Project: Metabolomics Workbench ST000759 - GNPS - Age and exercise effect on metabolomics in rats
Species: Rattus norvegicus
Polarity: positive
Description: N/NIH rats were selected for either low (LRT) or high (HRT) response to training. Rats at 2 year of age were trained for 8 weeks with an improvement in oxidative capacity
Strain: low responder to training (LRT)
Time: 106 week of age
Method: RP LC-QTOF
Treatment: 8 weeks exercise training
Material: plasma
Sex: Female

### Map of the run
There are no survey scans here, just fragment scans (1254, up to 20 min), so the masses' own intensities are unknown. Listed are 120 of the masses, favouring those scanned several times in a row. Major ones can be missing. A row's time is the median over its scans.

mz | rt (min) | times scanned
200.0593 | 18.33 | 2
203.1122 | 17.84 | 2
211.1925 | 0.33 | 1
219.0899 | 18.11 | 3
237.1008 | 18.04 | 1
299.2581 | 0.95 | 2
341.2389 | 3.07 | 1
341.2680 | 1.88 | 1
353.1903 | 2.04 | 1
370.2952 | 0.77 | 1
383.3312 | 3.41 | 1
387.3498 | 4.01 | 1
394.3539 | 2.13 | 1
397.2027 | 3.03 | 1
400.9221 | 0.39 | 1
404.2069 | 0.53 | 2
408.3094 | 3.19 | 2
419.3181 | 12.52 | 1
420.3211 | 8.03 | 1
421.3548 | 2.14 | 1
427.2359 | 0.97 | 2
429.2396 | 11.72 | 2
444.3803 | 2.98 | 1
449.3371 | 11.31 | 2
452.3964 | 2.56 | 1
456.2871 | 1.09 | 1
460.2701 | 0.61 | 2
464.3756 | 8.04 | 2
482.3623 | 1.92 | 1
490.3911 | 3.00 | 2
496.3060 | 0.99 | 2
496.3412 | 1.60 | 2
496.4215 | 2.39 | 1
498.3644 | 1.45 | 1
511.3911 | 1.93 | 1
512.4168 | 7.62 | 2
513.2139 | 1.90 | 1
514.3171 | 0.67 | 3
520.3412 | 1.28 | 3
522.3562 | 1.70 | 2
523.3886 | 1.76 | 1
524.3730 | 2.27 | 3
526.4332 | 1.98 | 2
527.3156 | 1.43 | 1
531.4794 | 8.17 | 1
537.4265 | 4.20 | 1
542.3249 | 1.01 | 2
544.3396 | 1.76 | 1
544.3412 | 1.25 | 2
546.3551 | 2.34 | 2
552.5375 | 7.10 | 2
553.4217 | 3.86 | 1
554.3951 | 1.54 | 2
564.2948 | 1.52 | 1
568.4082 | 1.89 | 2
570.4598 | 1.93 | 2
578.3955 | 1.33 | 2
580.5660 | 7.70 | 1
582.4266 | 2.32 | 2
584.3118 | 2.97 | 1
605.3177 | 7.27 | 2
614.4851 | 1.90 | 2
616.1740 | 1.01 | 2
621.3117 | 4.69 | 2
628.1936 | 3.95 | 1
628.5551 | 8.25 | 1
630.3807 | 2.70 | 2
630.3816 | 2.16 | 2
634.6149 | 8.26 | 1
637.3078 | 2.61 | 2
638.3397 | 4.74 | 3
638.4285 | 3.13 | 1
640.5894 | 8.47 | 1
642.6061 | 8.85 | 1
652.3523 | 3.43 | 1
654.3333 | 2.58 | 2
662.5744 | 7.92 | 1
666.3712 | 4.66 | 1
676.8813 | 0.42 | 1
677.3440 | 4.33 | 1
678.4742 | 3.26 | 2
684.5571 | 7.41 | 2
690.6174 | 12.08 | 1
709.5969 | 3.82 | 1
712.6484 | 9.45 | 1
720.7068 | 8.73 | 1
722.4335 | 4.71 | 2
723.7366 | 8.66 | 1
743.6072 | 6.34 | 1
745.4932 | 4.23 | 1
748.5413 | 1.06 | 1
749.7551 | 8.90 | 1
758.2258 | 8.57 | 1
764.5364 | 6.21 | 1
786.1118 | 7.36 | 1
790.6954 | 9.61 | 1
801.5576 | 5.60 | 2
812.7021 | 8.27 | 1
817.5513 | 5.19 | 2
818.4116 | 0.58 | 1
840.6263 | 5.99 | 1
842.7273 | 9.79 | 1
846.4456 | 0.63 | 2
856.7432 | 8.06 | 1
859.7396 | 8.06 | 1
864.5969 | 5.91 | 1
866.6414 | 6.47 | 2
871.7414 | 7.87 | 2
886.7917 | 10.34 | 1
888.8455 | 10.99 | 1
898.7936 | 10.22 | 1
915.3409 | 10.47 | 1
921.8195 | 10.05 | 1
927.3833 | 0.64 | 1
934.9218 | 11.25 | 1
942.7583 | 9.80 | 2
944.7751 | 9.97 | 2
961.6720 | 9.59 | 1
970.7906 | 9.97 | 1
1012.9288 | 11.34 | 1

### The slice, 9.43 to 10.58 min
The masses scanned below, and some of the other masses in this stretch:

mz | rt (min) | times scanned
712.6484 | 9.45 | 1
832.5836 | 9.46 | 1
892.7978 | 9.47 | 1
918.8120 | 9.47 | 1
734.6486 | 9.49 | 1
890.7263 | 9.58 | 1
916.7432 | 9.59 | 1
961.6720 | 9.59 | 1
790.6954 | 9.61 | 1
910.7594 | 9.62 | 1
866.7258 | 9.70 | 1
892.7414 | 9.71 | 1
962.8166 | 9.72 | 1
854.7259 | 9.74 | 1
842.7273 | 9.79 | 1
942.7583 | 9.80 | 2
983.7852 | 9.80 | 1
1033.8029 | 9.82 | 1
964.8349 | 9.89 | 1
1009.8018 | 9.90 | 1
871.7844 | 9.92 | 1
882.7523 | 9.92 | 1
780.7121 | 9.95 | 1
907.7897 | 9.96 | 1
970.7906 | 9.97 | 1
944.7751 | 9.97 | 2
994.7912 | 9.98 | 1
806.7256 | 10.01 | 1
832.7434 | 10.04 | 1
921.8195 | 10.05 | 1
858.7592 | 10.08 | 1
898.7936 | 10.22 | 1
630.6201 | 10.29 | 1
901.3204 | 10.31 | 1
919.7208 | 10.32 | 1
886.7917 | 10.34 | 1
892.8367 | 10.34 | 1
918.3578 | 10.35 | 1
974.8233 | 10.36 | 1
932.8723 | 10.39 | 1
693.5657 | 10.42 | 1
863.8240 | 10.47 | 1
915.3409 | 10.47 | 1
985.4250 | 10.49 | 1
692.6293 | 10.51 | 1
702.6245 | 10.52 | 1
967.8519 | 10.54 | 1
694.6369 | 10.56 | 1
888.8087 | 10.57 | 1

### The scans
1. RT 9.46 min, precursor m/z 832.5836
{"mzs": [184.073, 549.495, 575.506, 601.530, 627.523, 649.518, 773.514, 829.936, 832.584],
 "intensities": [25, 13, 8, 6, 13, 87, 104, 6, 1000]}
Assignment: Likely formula C46H84NO8P ([M+Na]+, ion C46H84NNaO8P+). (p = 0.78). Class: Glycerophospholipids.
Peak assignments: 832.584: C46H84NNaO8P+ (precursor) | 773.514: C43H75NaO8P+ loss of C3H9N

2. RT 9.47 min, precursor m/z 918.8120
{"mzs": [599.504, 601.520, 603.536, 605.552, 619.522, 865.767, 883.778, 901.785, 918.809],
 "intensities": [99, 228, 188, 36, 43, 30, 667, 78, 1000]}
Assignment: Ion formula probably C57H108NO7+.
Peak assignments: 918.809: C57H108NO7+ (precursor) | 901.785: C57H105O7+ loss of NH3 | 883.778: C57H103O6+ loss of H2O + NH3 | 865.767: C57H101O5+ loss of 2 H2O + NH3 | 605.552: C39H73O4+ | 603.536: C39H71O4+ | 601.520: C39H69O4+

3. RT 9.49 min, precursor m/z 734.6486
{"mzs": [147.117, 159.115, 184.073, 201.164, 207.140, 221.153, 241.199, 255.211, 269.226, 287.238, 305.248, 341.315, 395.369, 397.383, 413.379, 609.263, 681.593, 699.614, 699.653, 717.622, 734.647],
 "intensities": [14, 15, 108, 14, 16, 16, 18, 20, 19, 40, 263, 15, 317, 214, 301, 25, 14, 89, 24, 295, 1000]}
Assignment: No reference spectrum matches. No confident formula. Losses from the precursor: NH3 to 717.622, H2O + NH3 to 699.614.

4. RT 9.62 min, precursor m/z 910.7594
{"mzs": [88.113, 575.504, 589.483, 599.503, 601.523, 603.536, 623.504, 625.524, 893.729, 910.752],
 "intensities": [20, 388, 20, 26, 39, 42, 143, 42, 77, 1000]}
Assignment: Likely formula C57H96O7 ([M+NH4]+, ion C57H100NO7+). (p = 0.91). Class: Glycerolipids.
Peak assignments: 910.752: C57H100NO7+ (precursor) | 893.729: C57H97O7+ loss of NH3 | 625.524: C41H69O4+ | 623.504: C41H67O4+ | 603.536: C39H71O4+ | 601.523: C39H69O4+ | 599.503: C39H67O4+ | 589.483: C37H65O5+ | 575.504: C37H67O4+

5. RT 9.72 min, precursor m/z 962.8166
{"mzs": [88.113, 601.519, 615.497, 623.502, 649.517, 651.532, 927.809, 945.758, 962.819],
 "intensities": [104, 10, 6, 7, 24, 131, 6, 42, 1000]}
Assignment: Ion formula probably C62H108NO6+. (p = 0.57).
Peak assignments: 962.819: C62H108NO6+ (precursor) | 651.532: C43H71O4+ | 649.517: C43H69O4+ | 623.502: C41H67O4+ | 615.497: C39H67O5+ | 601.519: C39H69O4+

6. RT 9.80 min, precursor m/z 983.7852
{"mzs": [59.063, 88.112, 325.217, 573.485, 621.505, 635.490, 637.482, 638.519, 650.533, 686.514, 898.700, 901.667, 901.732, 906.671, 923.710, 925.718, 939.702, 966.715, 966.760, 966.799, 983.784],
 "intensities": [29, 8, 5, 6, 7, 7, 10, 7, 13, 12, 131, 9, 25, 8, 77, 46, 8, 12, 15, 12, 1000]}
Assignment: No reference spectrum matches. No confident formula. Losses from the precursor: NH3 to 966.760. Low-mass fragments fit 88.112 C5H14N+.

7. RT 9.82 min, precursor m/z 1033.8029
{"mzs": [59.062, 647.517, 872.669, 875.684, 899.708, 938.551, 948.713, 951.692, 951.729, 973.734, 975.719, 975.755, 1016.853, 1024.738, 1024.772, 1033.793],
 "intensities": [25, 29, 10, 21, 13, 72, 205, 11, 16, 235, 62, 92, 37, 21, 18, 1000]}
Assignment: Ion formula probably C67H105N2O6+. This ion alone may not settle the call. (p = 0.70).
Peak assignments: 1033.793: C67H105N2O6+ (precursor) | 975.755: C64H99N2O5+ loss of C3H6O | 975.719: C63H95N2O6+ loss of C4H10 | 948.713: C62H94NO6+ loss of C5H11N | 875.684: C55H91N2O6+

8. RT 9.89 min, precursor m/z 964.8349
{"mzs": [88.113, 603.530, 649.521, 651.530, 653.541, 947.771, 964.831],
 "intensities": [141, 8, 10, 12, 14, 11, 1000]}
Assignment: Ion formula probably C62H110NO6+. This scan alone may not settle the call. (p = 0.70).
Peak assignments: 964.831: C62H110NO6+ (precursor) | 649.521: C43H69O4+ | 88.113: C5H14N+

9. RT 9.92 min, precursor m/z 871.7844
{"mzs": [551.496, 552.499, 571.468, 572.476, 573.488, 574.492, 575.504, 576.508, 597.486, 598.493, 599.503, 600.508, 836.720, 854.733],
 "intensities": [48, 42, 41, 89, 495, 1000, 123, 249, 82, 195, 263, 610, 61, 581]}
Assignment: Ion formula probably C56H103O6+. This ion alone may not settle the call. (p = 0.54).
Peak assignments: 599.503: C39H67O4+ | 575.504: C37H67O4+ | 573.488: C37H65O4+

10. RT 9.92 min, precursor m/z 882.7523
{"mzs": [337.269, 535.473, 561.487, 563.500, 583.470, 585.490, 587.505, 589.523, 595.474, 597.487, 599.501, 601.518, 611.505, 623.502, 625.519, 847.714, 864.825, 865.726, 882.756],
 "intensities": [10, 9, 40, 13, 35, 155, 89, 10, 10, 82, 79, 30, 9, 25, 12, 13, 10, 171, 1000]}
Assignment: Likely formula C56H96O6 ([M+NH4]+, ion C56H100NO6+). (p = 0.99). Class: Glycerolipids.
Peak assignments: 882.756: C56H100NO6+ (precursor) | 865.726: C56H97O6+ loss of NH3 | 847.714: C56H95O5+ loss of H2O + NH3 | 625.519: C41H69O4+ | 623.502: C41H67O4+ | 611.505: C40H67O4+ | 601.518: C39H69O4+ | 599.501: C39H67O4+ | 597.487: C39H65O4+ | 595.474: C39H63O4+ | 587.505: C38H67O4+ | 585.490: C38H65O4+ | 583.470: C38H63O4+ | 563.500: C36H67O4+ | 561.487: C36H65O4+ | 535.473: C34H63O4+

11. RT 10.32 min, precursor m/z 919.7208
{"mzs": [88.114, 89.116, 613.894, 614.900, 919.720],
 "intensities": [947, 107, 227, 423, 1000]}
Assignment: Ion formula probably C57H100KO6+. This ion alone may not settle the call.

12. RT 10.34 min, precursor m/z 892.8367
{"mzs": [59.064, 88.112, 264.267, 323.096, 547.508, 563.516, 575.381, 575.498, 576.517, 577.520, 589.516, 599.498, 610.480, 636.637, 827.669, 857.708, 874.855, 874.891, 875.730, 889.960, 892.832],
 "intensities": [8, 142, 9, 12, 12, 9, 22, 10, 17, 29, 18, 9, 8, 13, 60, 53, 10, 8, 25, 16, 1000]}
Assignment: Ion formula probably C56H110NO6+.

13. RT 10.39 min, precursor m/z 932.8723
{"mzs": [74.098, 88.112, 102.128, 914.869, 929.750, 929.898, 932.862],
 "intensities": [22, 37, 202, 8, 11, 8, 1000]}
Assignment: Ion formula probably C59H114NO6+. (p = 0.80)

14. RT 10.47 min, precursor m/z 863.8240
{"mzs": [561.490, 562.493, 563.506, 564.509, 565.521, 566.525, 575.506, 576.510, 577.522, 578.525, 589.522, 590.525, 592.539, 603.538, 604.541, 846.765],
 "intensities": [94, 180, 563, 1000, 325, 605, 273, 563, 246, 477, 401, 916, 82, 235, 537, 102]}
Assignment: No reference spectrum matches. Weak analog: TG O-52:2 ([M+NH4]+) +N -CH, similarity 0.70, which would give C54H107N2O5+. No confident formula.

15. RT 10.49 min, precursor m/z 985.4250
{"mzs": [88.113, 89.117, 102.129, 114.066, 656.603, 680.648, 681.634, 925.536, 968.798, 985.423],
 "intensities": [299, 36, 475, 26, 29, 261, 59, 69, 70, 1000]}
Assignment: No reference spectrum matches. No confident formula. Low-mass fragments fit 102.129 C6H16N+, 88.113 C5H14N+.

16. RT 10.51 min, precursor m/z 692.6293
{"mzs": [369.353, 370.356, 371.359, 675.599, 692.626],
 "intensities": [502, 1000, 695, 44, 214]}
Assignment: The ion is C47H82NO2+. Much of the strong signal is not assigned to this ion.

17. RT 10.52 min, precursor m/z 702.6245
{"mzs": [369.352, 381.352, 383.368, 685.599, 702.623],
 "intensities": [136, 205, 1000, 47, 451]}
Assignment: [M+NH4]+ of C48H76O2; a weak lead is SE 28:1/20:5, CCC=CCC=CCC=CCC=CCC=CCCCC(=O)OC1CCC2(C)C(=CCC3C2CCC2(C)C(C(C)CCC(C)C(C)C)CCC32)C1 or something close to it. (p = 0.55). Class: Steroids and steroid derivatives.
Peak assignments: 702.623: C48H80NO2+ (precursor) | 685.599: C48H77O2+ loss of NH3 | 383.368: C28H47+ | 381.352: C28H45+ | 369.352: C27H45+

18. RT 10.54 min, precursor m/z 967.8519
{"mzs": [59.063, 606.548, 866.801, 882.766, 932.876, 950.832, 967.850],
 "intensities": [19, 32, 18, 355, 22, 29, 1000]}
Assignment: Ion formula probably C61H111N2O6+. This ion alone may not settle the call. (p = 0.80).
Peak assignments: 967.850: C61H111N2O6+ (precursor) | 882.766: C60H100NO3+ | 866.801: C57H104NO4+ | 606.548: C38H72NO4+

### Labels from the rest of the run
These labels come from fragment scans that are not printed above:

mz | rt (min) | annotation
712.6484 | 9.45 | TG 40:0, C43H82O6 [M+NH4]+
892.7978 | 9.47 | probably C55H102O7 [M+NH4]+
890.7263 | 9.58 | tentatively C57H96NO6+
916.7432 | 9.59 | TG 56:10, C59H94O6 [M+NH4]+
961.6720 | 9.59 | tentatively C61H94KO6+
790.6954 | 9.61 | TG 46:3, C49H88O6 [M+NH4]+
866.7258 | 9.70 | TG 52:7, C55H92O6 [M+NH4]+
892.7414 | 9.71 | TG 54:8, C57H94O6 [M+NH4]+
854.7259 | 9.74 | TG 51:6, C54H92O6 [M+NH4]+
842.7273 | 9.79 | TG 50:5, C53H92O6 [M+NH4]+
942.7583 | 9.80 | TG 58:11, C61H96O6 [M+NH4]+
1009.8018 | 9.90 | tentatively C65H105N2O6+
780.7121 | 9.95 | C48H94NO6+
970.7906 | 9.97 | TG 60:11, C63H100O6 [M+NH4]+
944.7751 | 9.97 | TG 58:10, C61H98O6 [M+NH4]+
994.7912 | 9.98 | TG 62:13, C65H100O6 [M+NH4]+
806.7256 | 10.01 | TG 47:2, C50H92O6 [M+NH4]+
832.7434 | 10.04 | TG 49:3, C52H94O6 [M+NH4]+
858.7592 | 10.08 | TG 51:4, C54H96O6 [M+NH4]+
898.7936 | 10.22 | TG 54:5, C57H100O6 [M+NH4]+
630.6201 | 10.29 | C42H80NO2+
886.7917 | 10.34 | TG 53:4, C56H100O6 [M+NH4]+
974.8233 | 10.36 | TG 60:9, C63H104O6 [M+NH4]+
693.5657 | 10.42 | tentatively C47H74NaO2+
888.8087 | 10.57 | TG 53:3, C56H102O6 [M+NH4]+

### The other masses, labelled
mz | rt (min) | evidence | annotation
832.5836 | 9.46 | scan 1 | probably C46H84NO8P [M+Na]+
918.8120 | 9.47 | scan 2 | tentatively C57H108NO7+
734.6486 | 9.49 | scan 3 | unassigned
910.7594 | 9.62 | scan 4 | probably C57H96O7 [M+NH4]+
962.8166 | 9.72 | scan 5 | tentatively C62H108NO6+
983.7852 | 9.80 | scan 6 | unassigned
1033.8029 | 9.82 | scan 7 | tentatively C67H105N2O6+
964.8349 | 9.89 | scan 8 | tentatively C62H110NO6+
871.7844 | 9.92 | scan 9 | tentatively C56H103O6+
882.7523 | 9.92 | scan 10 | probably C56H96O6 [M+NH4]+
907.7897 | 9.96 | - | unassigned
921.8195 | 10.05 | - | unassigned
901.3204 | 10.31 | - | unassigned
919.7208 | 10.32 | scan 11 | tentatively C57H100KO6+
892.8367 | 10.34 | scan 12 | tentatively C56H110NO6+
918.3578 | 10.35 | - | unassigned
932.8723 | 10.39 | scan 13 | tentatively C59H114NO6+
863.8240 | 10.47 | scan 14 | unassigned
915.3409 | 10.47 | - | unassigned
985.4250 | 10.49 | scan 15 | unassigned
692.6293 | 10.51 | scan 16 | probably C47H82NO2+ (the spectrum may be mixed)
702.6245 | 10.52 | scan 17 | tentatively SE 28:1/20:5 or an isomer, C48H76O2 [M+NH4]+
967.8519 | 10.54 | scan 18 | tentatively C61H111N2O6+
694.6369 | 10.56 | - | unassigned